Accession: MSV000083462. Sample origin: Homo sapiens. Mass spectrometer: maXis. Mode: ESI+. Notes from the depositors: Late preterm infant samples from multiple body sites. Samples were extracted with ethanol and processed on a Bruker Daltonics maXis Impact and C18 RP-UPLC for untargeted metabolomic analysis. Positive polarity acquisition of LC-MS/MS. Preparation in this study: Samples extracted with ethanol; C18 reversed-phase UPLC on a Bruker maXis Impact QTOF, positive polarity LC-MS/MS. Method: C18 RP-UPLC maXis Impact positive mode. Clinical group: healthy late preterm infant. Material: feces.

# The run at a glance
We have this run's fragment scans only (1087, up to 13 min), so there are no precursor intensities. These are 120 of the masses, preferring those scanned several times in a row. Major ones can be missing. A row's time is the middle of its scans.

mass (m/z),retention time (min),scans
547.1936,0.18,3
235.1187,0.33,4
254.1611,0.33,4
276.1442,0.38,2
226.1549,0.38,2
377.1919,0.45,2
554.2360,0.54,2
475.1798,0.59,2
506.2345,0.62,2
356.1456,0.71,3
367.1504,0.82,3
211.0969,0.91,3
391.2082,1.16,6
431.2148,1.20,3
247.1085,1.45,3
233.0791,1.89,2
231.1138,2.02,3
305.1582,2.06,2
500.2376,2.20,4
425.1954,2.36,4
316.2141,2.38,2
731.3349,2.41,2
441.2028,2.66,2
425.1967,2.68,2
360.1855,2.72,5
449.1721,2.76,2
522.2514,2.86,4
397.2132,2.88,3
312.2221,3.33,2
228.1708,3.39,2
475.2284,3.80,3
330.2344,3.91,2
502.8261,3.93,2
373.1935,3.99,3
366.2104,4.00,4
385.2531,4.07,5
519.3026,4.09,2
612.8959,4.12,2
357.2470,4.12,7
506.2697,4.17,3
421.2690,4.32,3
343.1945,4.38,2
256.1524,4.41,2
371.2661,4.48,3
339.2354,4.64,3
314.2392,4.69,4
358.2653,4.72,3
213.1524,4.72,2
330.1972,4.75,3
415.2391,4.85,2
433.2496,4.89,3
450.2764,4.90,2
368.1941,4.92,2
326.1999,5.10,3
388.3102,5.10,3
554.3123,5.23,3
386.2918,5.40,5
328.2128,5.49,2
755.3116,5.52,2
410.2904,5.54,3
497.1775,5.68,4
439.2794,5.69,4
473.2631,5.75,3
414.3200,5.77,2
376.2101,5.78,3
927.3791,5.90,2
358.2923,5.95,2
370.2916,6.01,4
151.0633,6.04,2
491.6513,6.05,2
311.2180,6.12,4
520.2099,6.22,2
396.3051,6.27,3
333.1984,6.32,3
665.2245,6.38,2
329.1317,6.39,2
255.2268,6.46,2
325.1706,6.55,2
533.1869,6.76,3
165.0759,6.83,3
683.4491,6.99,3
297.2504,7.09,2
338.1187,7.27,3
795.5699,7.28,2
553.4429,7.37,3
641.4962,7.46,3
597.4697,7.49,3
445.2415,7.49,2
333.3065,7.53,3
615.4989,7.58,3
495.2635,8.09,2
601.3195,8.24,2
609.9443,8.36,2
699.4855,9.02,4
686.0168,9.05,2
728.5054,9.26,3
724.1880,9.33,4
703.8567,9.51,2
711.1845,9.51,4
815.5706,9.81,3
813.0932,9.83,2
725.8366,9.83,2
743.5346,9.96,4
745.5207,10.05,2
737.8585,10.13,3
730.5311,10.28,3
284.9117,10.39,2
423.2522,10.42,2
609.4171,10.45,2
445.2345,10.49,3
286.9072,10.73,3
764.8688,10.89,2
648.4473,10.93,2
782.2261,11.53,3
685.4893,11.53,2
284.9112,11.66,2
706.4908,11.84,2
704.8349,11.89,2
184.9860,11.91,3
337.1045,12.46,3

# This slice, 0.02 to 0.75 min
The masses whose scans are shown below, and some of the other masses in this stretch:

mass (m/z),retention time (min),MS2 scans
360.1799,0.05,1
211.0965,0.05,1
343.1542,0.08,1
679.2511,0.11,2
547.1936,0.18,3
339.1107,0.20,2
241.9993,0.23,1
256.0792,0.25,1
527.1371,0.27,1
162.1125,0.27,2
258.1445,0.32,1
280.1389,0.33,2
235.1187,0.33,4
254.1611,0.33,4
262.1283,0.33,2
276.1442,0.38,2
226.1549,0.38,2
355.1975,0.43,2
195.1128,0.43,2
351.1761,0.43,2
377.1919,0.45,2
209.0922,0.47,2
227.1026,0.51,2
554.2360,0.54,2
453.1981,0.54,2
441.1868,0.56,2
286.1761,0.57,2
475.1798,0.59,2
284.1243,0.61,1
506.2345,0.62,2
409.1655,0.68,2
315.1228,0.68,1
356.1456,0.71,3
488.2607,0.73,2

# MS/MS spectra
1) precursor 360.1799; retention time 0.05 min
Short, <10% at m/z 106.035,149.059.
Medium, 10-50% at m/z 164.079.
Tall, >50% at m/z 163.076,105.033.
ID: Tentatively Di(propylene glycol) dibenzoate, CC(COCC(C)OC(=O)c1ccccc1)OC(=O)c1ccccc1 (C20H22O5, [M+NH4]+). (p = 0.63). Likely class: Benzene and substituted derivatives.
Peak formulas, by exact mass: 163.076 = C10H11O2+ | 149.059 = C9H9O2+ | 105.033 = C7H5O+
Candidates for C20H22O5 [M+NH4]+, with the chance of each: Di(propylene glycol) dibenzoate, CC(COCC(C)OC(=O)c1ccccc1)OC(=O)c1ccccc1 (63%) | 2-(2-benzoyloxypropoxy)propyl benzoate, CC(COC(=O)c1ccccc1)OCC(C)OC(=O)c1ccccc1 (14%) | 2-(1-benzoyloxypropan-2-yloxy)propyl benzoate, CC(COC(=O)c1ccccc1)OC(C)COC(=O)c1ccccc1 (6%) | 3-(3-benzoyloxypropoxy)propyl benzoate, O=C(OCCCOCCCOC(=O)c1ccccc1)c1ccccc1 (4%) | other (13%)

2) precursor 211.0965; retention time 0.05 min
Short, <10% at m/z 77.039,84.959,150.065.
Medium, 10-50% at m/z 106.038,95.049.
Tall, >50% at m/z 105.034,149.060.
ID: Likely 2-(2-Hydroxyethoxy)ethyl benzoate, O=C(OCCOCCO)c1ccccc1 (C11H14O4, [M+H]+). (p = 0.75). Likely class: Benzene and substituted derivatives.
Peak formulas, by exact mass: 149.060 = C9H9O2+ (*CCOC(=O)c1ccccc1) | 105.034 = C7H5O+ benzoyl | 95.049 = C6H7O+ | 77.039 = C6H5+ phenyl
Candidates for C11H14O4 [M+H]+, with the chance of each: 2-(2-Hydroxyethoxy)ethyl benzoate, O=C(OCCOCCO)c1ccccc1 (75%) | other (25%)

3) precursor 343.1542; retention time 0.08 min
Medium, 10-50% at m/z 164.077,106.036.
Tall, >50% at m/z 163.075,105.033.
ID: Tentatively Di(propylene glycol) dibenzoate, CC(COCC(C)OC(=O)c1ccccc1)OC(=O)c1ccccc1 (C20H22O5, [M+H]+). (p = 0.61). Likely class: Benzene and substituted derivatives.
Peak formulas, by exact mass: 163.075 = C10H11O2+ | 105.033 = C7H5O+
Candidates for C20H22O5 [M+H]+, with the chance of each: Di(propylene glycol) dibenzoate, CC(COCC(C)OC(=O)c1ccccc1)OC(=O)c1ccccc1 (61%) | 2-(2-benzoyloxypropoxy)propyl benzoate, CC(COC(=O)c1ccccc1)OCC(C)OC(=O)c1ccccc1 (11%) | 3-(3-benzoyloxypropoxy)propyl benzoate, O=C(OCCCOCCCOC(=O)c1ccccc1)c1ccccc1 (10%) | 2-(1-benzoyloxypropan-2-yloxy)propyl benzoate, CC(COC(=O)c1ccccc1)OC(C)COC(=O)c1ccccc1 (9%) | other (9%)

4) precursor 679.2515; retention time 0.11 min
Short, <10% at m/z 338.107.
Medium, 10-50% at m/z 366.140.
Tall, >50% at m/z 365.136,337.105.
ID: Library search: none. Ranked ion formulas (unconfirmed): C40H39O10+ 0.12.

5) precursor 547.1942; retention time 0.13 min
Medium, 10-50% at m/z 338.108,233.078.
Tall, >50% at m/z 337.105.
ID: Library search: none. Ranked ion formulas (unconfirmed): C26H31N2O11+ 0.09.

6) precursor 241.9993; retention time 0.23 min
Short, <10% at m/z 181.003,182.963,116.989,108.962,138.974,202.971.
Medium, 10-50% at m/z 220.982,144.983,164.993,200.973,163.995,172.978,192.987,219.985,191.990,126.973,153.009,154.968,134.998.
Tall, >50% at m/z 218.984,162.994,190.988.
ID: Likely inorganic or metal-containing ion. This scan alone may not settle the call. (p = 0.78)

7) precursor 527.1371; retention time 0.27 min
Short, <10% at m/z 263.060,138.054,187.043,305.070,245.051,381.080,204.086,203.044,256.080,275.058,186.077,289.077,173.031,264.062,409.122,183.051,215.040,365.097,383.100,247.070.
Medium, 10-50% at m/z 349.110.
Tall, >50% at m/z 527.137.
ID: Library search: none. Ranked ion formulas (unconfirmed): C18H27N2O16+ 0.17. Neutral losses: C6H10O4 to 381.080.

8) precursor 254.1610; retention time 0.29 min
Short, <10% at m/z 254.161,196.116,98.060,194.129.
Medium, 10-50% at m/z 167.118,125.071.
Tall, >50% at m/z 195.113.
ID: [M+H]+ of C11H19N5O2; a weak lead is Verpacamide A, NC(N)=NCCCC1NC(=O)C2CCCN2C1=O or something close to it. (p = 0.58). Likely class: Carboxylic acids and derivatives.
Peak formulas, by exact mass: 254.161 = C11H20N5O2+ precursor | 195.113 = C10H15N2O2+ loss of CH5N3 | 194.129 = C10H16N3O+ loss of CH4N2O | 167.118 = C9H15N2O+ loss of C2H5N3O | 125.071 = C6H9N2O+ | 98.060 = C5H8NO+

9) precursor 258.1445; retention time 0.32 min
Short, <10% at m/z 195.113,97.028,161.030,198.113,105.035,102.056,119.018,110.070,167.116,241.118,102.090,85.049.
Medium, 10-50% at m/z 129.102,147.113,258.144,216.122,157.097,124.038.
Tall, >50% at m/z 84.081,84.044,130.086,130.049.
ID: The ion is C11H20N3O4+. (p = 1.00). Likely class: Carboxylic acids and derivatives.
Peak formulas, by exact mass: 258.144 = C11H20N3O4+ precursor | 241.118 = C11H17N2O4+ loss of NH3 | 216.122 = C10H18NO4+ loss of CH2N2 | 198.113 = C10H16NO3+ loss of CH4N2O | 195.113 = C10H15N2O2+ loss of CH5NO2 | 167.116 = C9H15N2O+ loss of C2H5NO3 | 157.097 = C7H13N2O2+ | 147.113 = C6H15N2O2+ | 130.086 = C6H12NO2+ | 130.049 = C5H8NO3+ | 129.102 = C6H13N2O+ | 124.038 = C6H6NO2+ | 110.070 = C5H8N3+ | 105.035 = C7H5O+ | 102.090 = C5H12NO+ | 102.056 = C4H8NO2+ | 97.028 = C5H5O2+ | 84.081 = C5H10N+ | 84.044 = C4H6NO+

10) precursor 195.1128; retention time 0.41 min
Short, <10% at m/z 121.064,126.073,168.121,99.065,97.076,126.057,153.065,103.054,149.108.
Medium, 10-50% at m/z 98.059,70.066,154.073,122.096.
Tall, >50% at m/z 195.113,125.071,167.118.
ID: Likely formula C10H14N2O2 ([M+H]+, ion C10H15N2O2+). (p = 0.96). Likely class: Carboxylic acids and derivatives.
Peak formulas, by exact mass: 195.113 = C10H15N2O2+ precursor | 167.118 = C9H15N2O+ loss of CO | 153.065 = C7H9N2O2+ loss of C3H6 | 149.108 = C9H13N2+ loss of CH2O2 | 126.057 = C6H8NO2+ loss of C4H7N | 125.071 = C6H9N2O+ loss of C4H6O | 122.096 = C8H12N+ loss of C2H3NO2 | 121.064 = C8H9O+ loss of C2H6N2O | 103.054 = C8H7+ loss of C2H8N2O2 | 98.059 = C5H8NO+ loss of C5H7NO | 97.076 = C5H9N2+ loss of C5H6O2 | 70.066 = C4H8N+
Candidates for C10H14N2O2 [M+H]+, with the chance of each: O=C1C2CCCN2C(=O)C2CCCN12 (28%) | C=CCC1NC(=O)C2CCCN2C1=O (18%) | other (54%)

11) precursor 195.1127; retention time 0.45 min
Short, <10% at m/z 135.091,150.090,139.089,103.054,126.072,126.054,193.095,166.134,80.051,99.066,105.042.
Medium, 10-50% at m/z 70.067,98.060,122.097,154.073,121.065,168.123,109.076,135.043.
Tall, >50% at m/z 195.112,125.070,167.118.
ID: Likely formula C10H14N2O2 ([M+H]+, ion C10H15N2O2+). (p = 0.93). Likely class: Carboxylic acids and derivatives.
Peak formulas, by exact mass: 195.112 = C10H15N2O2+ precursor | 167.118 = C9H15N2O+ loss of CO | 150.090 = C9H12NO+ loss of CH3NO | 135.091 = C8H11N2+ loss of C2H4O2 | 135.043 = C8H7O2+ loss of C2H8N2 | 126.054 = C6H8NO2+ loss of C4H7N | 125.070 = C6H9N2O+ loss of C4H6O | 122.097 = C8H12N+ loss of C2H3NO2 | 121.065 = C8H9O+ loss of C2H6N2O | 109.076 = C6H9N2+ loss of C4H6O2 | 103.054 = C8H7+ loss of C2H8N2O2 | 98.060 = C5H8NO+ loss of C5H7NO | 80.051 = C5H6N+ | 70.067 = C4H8N+
Candidates for C10H14N2O2 [M+H]+, with the chance of each: O=C1C2CCCN2C(=O)C2CCCN12 (28%) | C=CCC1NC(=O)C2CCCN2C1=O (18%) | other (54%)

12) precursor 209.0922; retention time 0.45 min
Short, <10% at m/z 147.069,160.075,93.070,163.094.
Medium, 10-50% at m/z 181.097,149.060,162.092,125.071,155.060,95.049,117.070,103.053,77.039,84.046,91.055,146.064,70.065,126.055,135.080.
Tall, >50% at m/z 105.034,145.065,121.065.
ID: Best ion formula, uncertain: C10H13N2O3+. (p = 0.89).
Peak formulas, by exact mass: 181.097 = C9H13N2O2+ loss of CO | 155.060 = C10H7N2+ loss of 3 H2O | 149.060 = C9H9O2+ loss of CH4N2O | 135.080 = C9H11O+ loss of CH2N2O2 | 126.055 = C6H8NO2+ loss of C4H5NO | 125.071 = C6H9N2O+ loss of C4H4O2 | 121.065 = C8H9O+ loss of C2H4N2O2 | 117.070 = C9H9+ loss of CH4N2O3 | 105.034 = C7H5O+ | 103.053 = C8H7+ | 95.049 = C6H7O+ | 93.070 = C7H9+ | 91.055 = C7H7+ | 84.046 = C4H6NO+ | 77.039 = C6H5+ | 70.065 = C4H8N+

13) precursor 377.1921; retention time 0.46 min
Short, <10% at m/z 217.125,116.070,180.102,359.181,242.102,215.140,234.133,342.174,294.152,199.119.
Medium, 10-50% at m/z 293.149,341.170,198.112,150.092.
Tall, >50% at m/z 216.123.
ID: Likely formula C16H28N2O8 ([M+H]+, ion C16H29N2O8+). (p = 0.99). Likely class: Carboxylic acids and derivatives.
Peak formulas, by exact mass: 359.181 = C16H27N2O7+ loss of H2O | 341.170 = C16H25N2O6+ loss of 2 H2O | 293.149 = C15H21N2O4+ | 242.102 = C11H16NO5+ | 234.133 = C10H20NO5+ | 216.123 = C10H18NO4+ | 215.140 = C10H19N2O3+ | 198.112 = C10H16NO3+ | 180.102 = C10H14NO2+ | 150.092 = C9H12NO+ | 116.070 = C5H10NO2+
Candidates for C16H28N2O8 [M+H]+, with the chance of each: CC(C)C(NCC(=O)C(O)C(O)C(O)CO)C(=O)N1CCCC1C(=O)O (in silico) (14%) | other (86%)

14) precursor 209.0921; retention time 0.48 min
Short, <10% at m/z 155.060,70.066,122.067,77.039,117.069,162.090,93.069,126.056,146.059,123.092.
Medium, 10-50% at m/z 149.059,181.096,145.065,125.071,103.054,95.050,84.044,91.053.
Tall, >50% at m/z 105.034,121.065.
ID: Best ion formula, uncertain: C10H13N2O3+. (p = 0.89).
Peak formulas, by exact mass: 181.096 = C9H13N2O2+ loss of CO | 155.060 = C10H7N2+ loss of 3 H2O | 149.059 = C9H9O2+ loss of CH4N2O | 146.059 = C9H8NO+ loss of CH5NO2 | 126.056 = C6H8NO2+ loss of C4H5NO | 125.071 = C6H9N2O+ loss of C4H4O2 | 123.092 = C7H11N2+ loss of C3H2O3 | 121.065 = C8H9O+ loss of C2H4N2O2 | 117.069 = C9H9+ loss of CH4N2O3 | 105.034 = C7H5O+ | 103.054 = C8H7+ | 95.050 = C6H7O+ | 93.069 = C7H9+ | 91.053 = C7H7+ | 84.044 = C4H6NO+ | 77.039 = C6H5+ | 70.066 = C4H8N+

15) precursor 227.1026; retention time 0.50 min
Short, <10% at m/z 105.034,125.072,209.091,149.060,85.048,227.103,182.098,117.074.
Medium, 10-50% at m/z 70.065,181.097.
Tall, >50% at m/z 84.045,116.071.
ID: Level 2: PyroGlu-Pro | C10H14N2O4 | [M+H]+ | O=C1CCC(C(=O)N2CCCC2C(=O)O)N1. Compound class: Organic acids and derivatives > Carboxylic acids and derivatives.
Peak formulas, by exact mass: 227.103 = C10H15N2O4+ precursor | 209.091 = C10H13N2O3+ loss of H2O | 181.097 = C9H13N2O2+ loss of CH2O2 | 116.071 = C5H10NO2+ | 84.045 = C4H6NO+ (*C1CCC(=O)N1) | 70.065 = C4H8N+ pyrrolinium (proline/pyrrolidine immonium)

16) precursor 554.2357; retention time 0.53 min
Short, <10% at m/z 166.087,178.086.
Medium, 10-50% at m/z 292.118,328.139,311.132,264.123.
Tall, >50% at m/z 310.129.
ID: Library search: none. Ranked ion formulas (unconfirmed): C23H41NO12P+ 0.17; C28H37NNaO9+ 0.08.

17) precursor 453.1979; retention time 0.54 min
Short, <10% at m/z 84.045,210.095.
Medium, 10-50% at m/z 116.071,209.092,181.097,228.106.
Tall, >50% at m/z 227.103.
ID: Appears at about the same time as scan 15, and together they fit one molecule, C10H14N2O4, as [M+H]+ there and [2M+H]+ here. The ion is then C20H29N4O8+.
Peak formulas, by exact mass: 227.103 = C10H15N2O4+ | 209.092 = C10H13N2O3+ | 181.097 = C9H13N2O2+ | 116.071 = C5H10NO2+ | 84.045 = C4H6NO+

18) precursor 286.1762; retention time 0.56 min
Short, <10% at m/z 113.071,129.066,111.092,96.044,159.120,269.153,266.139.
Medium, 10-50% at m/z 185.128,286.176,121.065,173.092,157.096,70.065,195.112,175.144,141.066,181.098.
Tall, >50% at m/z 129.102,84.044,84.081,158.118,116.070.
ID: Likely formula C13H23N3O4 ([M+H]+, ion C13H24N3O4+). (p = 0.85). Likely class: Carboxylic acids and derivatives. This scan alone may not settle the call.
Peak formulas, by exact mass: 286.176 = C13H24N3O4+ precursor | 269.153 = C13H21N2O4+ loss of NH3 | 195.112 = C10H15N2O2+ loss of C3H9NO2 | 185.128 = C9H17N2O2+ | 181.098 = C9H13N2O2+ | 175.144 = C8H19N2O2+ | 173.092 = C7H13N2O3+ | 158.118 = C8H16NO2+ | 157.096 = C7H13N2O2+ | 141.066 = C6H9N2O2+ | 129.102 = C6H13N2O+ | 129.066 = C5H9N2O2+ | 121.065 = C8H9O+ | 116.070 = C5H10NO2+ | 113.071 = C5H9N2O+ | 111.092 = C6H11N2+ | 96.044 = C5H6NO+ | 84.081 = C5H10N+ | 84.044 = C4H6NO+ | 70.065 = C4H8N+
Candidates for C13H23N3O4 [M+H]+, with the chance of each: Ala-Val-Pro, CC(N)C(=O)NC(C(=O)N1CCCC1C(=O)O)C(C)C (42%) | Val-Ala-Pro, CC(NC(=O)C(N)C(C)C)C(=O)N1CCCC1C(=O)O (3%) | CC(C)CC(N)C(=O)NCC(=O)N1CCCC1C(=O)O (3%) | other (52%)

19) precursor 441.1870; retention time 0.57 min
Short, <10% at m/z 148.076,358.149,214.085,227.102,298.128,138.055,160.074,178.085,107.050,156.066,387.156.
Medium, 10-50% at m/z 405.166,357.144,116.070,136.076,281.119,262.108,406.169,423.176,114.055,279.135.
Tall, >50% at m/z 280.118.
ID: Likely formula C20H28N2O9 ([M+H]+, ion C20H29N2O9+). (p = 0.96). Likely class: Carboxylic acids and derivatives.
Peak formulas, by exact mass: 423.176 = C20H27N2O8+ loss of H2O | 405.166 = C20H25N2O7+ loss of 2 H2O | 387.156 = C20H23N2O6+ loss of 3 H2O | 357.144 = C19H21N2O5+ | 298.128 = C14H20NO6+ | 280.118 = C14H18NO5+ | 279.135 = C14H19N2O4+ | 262.108 = C14H16NO4+ | 227.102 = C10H15N2O4+ | 214.085 = C13H12NO2+ | 178.085 = C10H12NO2+ | 160.074 = C10H10NO+ | 156.066 = C7H10NO3+ | 148.076 = C9H10NO+ | 138.055 = C7H8NO2+ | 136.076 = C8H10NO+ | 116.070 = C5H10NO2+ | 114.055 = C5H8NO2+ | 107.050 = C7H7O+
Candidates for C20H28N2O9 [M+H]+, with the chance of each: O=C(CNC(Cc1ccc(O)cc1)C(=O)N1CCCC1C(=O)O)C(O)C(O)C(O)CO (in silico) (7%) | O=C(O)C1CCCN1C(=O)C(Cc1ccc(O)cc1)NCC1(O)OC(CO)C(O)C1O (in silico) (6%) | other (87%)

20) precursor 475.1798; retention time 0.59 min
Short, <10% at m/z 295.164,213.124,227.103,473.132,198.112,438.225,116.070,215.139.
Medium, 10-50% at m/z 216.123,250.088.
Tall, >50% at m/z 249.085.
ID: The ion is C20H28N4NaO8+. (p = 0.96).
Peak formulas, by exact mass: 116.070 = C5H10NO2+

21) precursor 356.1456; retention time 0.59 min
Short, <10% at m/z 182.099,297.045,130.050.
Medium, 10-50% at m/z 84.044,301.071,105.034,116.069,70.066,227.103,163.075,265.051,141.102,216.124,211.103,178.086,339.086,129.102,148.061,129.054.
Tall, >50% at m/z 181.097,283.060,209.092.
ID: The ion is C15H22N3O7+. This scan alone may not settle the call. (p = 0.96).
Peak formulas, by exact mass: 227.103 = C10H15N2O4+ | 216.124 = C10H18NO4+ | 209.092 = C10H13N2O3+ | 181.097 = C9H13N2O2+ | 178.086 = C10H12NO2+ | 163.075 = C10H11O2+ | 148.061 = C5H10NO4+ | 141.102 = C7H13N2O+ | 130.050 = C5H8NO3+ | 129.102 = C6H13N2O+ | 129.054 = C6H9O3+ | 116.069 = C5H10NO2+ | 105.034 = C7H5O+ | 84.044 = C4H6NO+ | 70.066 = C4H8N+
Candidates, with the chance of each: Glu-Glu-Pro, NC(CCC(=O)O)C(=O)NC(CCC(=O)O)C(=O)N1CCCC1C(=O)O as [M+H-H2O]+ (17%) | O=C(O)CCC(NC(=O)C1CCC(=O)N1)C(=O)N1CCCC1C(=O)O as [M+H]+ (in silico) (13%) | other (70%)

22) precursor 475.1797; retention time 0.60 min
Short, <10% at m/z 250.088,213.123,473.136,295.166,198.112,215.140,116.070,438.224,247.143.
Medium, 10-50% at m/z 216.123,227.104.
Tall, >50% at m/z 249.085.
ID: The ion is C20H28N4NaO8+. (p = 0.96).
Peak formulas, by exact mass: 116.070 = C5H10NO2+

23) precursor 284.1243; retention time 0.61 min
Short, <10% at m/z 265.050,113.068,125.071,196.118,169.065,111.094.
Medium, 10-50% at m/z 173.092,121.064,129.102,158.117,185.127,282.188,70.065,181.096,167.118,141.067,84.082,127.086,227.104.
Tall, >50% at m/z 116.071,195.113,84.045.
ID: Likely formula C12H17N3O5 ([M+H]+, ion C12H18N3O5+). (p = 0.75).
Peak formulas, by exact mass: 227.104 = C10H15N2O4+ loss of C2H3NO | 195.113 = C10H15N2O2+ loss of C2H3NO3 | 185.127 = C9H17N2O2+ loss of C3HNO3 | 181.096 = C9H13N2O2+ | 173.092 = C7H13N2O3+ | 167.118 = C9H15N2O+ | 158.117 = C8H16NO2+ | 141.067 = C6H9N2O2+ | 129.102 = C6H13N2O+ | 127.086 = C6H11N2O+ | 125.071 = C6H9N2O+ | 121.064 = C8H9O+ | 116.071 = C5H10NO2+ | 84.082 = C5H10N+ | 84.045 = C4H6NO+ | 70.065 = C4H8N+
Candidates, with the chance of each: O=C1CCC(C(=O)NCC(=O)N2CCCC2C(=O)O)N1 as [M+H]+ (40%) | Cyclopetide 2, O=C(O)CCC1N=C(O)C2CCCN2C(=O)CN=C1O as [M+H]+ (7%) | Glu-Gly-Pro, NC(CCC(=O)O)C(=O)NCC(=O)N1CCCC1C(=O)O as [M+H-H2O]+ (5%) | other (48%)

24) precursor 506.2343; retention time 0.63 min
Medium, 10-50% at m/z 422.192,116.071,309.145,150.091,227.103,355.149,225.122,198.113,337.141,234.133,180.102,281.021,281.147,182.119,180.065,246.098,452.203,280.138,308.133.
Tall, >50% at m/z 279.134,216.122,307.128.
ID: Likely formula C21H35N3O11 ([M+H]+, ion C21H36N3O11+). (p = 0.75).
Peak formulas, by exact mass: 452.203 = C21H30N3O8+ loss of 3 H2O | 422.192 = C20H28N3O7+ | 355.149 = C16H23N2O7+ | 309.145 = C15H21N2O5+ | 279.134 = C14H19N2O4+ | 246.098 = C10H16NO6+ | 234.133 = C10H20NO5+ | 227.103 = C10H15N2O4+ | 225.122 = C11H17N2O3+ | 216.122 = C10H18NO4+ | 198.113 = C10H16NO3+ | 182.119 = C10H16NO2+ | 180.102 = C10H14NO2+ | 180.065 = C9H10NO3+ | 150.091 = C9H12NO+ | 116.071 = C5H10NO2+
Candidates for C21H35N3O11 [M+H]+, with the chance of each: CC(C)C(NCC(=O)C(O)C(O)C(O)CO)C(=O)NC(CCC(=O)O)C(=O)N1CCCC1C(=O)O (in silico) (13%) | other (87%)

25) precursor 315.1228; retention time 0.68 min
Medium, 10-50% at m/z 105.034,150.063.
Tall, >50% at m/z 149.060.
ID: Tentatively Diethylene glycol dibenzoate, O=C(OCCOCCOC(=O)c1ccccc1)c1ccccc1 (C18H18O5, [M+H]+). (p = 0.56).
Peak formulas, by exact mass: 149.060 = C9H9O2+ | 105.034 = C7H5O+
Candidates for C18H18O5 [M+H]+, with the chance of each: Diethylene glycol dibenzoate, O=C(OCCOCCOC(=O)c1ccccc1)c1ccccc1 (56%) | other (44%)

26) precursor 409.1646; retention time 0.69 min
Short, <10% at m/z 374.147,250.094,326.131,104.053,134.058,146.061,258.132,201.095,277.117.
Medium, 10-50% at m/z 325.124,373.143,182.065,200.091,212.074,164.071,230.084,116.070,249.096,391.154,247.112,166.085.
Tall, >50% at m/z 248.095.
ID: Best ion formula, uncertain: C16H29N2O8S+. (p = 0.69).
Peak formulas, by exact mass: 391.154 = C16H27N2O7S+ loss of H2O | 373.143 = C16H25N2O6S+ loss of 2 H2O | 325.124 = C15H21N2O4S+ | 277.117 = C14H17N2O4+ | 258.132 = C12H20NO5+ | 250.094 = C9H16NO7+ | 248.095 = C10H18NO4S+ | 247.112 = C10H19N2O3S+ | 230.084 = C10H16NO3S+ | 212.074 = C10H14NO2S+ | 200.091 = C9H14NO4+ | 166.085 = C9H12NO2+ | 164.071 = C9H10NO2+ | 146.061 = C9H8NO+ | 134.058 = C8H8NO+ | 116.070 = C5H10NO2+ | 104.053 = C4H10NS+
Candidates for C16H28N2O8S [M+H]+, with the chance of each: CSCCC(NCC(=O)C(O)C(O)C(O)CO)C(=O)N1CCCC1C(=O)O (in silico) (15%) | other (85%)

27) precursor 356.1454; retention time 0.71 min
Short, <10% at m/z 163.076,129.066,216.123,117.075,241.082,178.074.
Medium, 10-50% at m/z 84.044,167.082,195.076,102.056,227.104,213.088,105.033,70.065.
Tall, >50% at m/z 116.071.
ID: The ion is C15H22N3O7+. (p = 0.99).
Peak formulas, by exact mass: 241.082 = C10H13N2O5+ | 227.104 = C10H15N2O4+ | 216.123 = C10H18NO4+ | 213.088 = C9H13N2O4+ | 195.076 = C9H11N2O3+ | 167.082 = C8H11N2O2+ | 163.076 = C10H11O2+ | 129.066 = C5H9N2O2+ | 116.071 = C5H10NO2+ | 105.033 = C7H5O+ | 102.056 = C4H8NO2+ | 84.044 = C4H6NO+ | 70.065 = C4H8N+
Candidates, with the chance of each: Glu-Glu-Pro, NC(CCC(=O)O)C(=O)NC(CCC(=O)O)C(=O)N1CCCC1C(=O)O as [M+H-H2O]+ (19%) | O=C(O)CCC(NC(=O)C1CCC(=O)N1)C(=O)N1CCCC1C(=O)O as [M+H]+ (in silico) (15%) | other (66%)

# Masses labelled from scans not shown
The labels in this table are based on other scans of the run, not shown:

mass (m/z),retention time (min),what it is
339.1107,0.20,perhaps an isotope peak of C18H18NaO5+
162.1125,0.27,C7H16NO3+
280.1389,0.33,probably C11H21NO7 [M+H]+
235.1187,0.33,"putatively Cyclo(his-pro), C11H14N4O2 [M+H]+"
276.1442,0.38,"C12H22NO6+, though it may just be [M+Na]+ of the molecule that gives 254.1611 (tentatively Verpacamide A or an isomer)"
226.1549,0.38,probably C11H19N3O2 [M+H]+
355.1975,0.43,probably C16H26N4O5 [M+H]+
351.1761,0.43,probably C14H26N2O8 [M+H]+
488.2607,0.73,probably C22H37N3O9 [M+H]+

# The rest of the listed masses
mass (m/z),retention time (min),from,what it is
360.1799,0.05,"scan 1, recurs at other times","tentatively Di(propylene glycol) dibenzoate, C20H22O5 [M+NH4]+, usually a lab contaminant (perhaps background, or a peak's tail)"
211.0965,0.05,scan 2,"likely 2-(2-Hydroxyethoxy)ethyl benzoate, C11H14O4 [M+H]+, usually a lab contaminant"
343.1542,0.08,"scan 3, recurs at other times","tentatively Di(propylene glycol) dibenzoate, C20H22O5 [M+H]+, usually a lab contaminant (perhaps background, or a peak's tail)"
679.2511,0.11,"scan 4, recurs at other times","no label (perhaps background, or a peak's tail)"
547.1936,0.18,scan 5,no label
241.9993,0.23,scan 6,probably an inorganic or metal-containing ion
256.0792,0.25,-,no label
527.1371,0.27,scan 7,no label
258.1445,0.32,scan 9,C11H20N3O4+
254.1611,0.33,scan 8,"tentatively Verpacamide A or an isomer, C11H19N5O2 [M+H]+"
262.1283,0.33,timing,probably [M+H-H2O]+ of the molecule that gives 280.1389 (C11H21NO7)
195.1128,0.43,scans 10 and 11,probably C10H14N2O2 [M+H]+
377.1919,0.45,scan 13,probably C16H28N2O8 [M+H]+
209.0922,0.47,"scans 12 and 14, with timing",probably [M+H-H2O]+ of the molecule that gives 227.1026 (putatively PyroGlu-Pro)
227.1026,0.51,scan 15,"putatively PyroGlu-Pro, C10H14N2O4 [M+H]+"
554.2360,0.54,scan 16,no label
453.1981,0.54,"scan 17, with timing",probably [2M+H]+ of the molecule that gives 227.1026 (putatively PyroGlu-Pro)
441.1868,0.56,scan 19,probably C20H28N2O9 [M+H]+
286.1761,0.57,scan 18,probably C13H23N3O4 [M+H]+
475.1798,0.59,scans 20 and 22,C20H28N4NaO8+
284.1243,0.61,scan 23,probably C12H17N3O5 [M+H]+
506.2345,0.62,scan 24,probably C21H35N3O11 [M+H]+
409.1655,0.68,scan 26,tentatively C16H29N2O8S+
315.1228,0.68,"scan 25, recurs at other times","tentatively Diethylene glycol dibenzoate, C18H18O5 [M+H]+, usually a lab contaminant (perhaps background, or a peak's tail)"
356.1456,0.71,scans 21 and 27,probably C15H22N3O7+

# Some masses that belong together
- At 0.33 min, 2 masses probably come from one molecule, C11H21NO7: 280.1389 [M+H]+ and 262.1283 [M+H-H2O]+.
- At 0.51 min, 3 masses probably come from one molecule, putatively PyroGlu-Pro (C10H14N2O4): 227.1026 [M+H]+, 209.0922 [M+H-H2O]+ and 453.1981 [2M+H]+.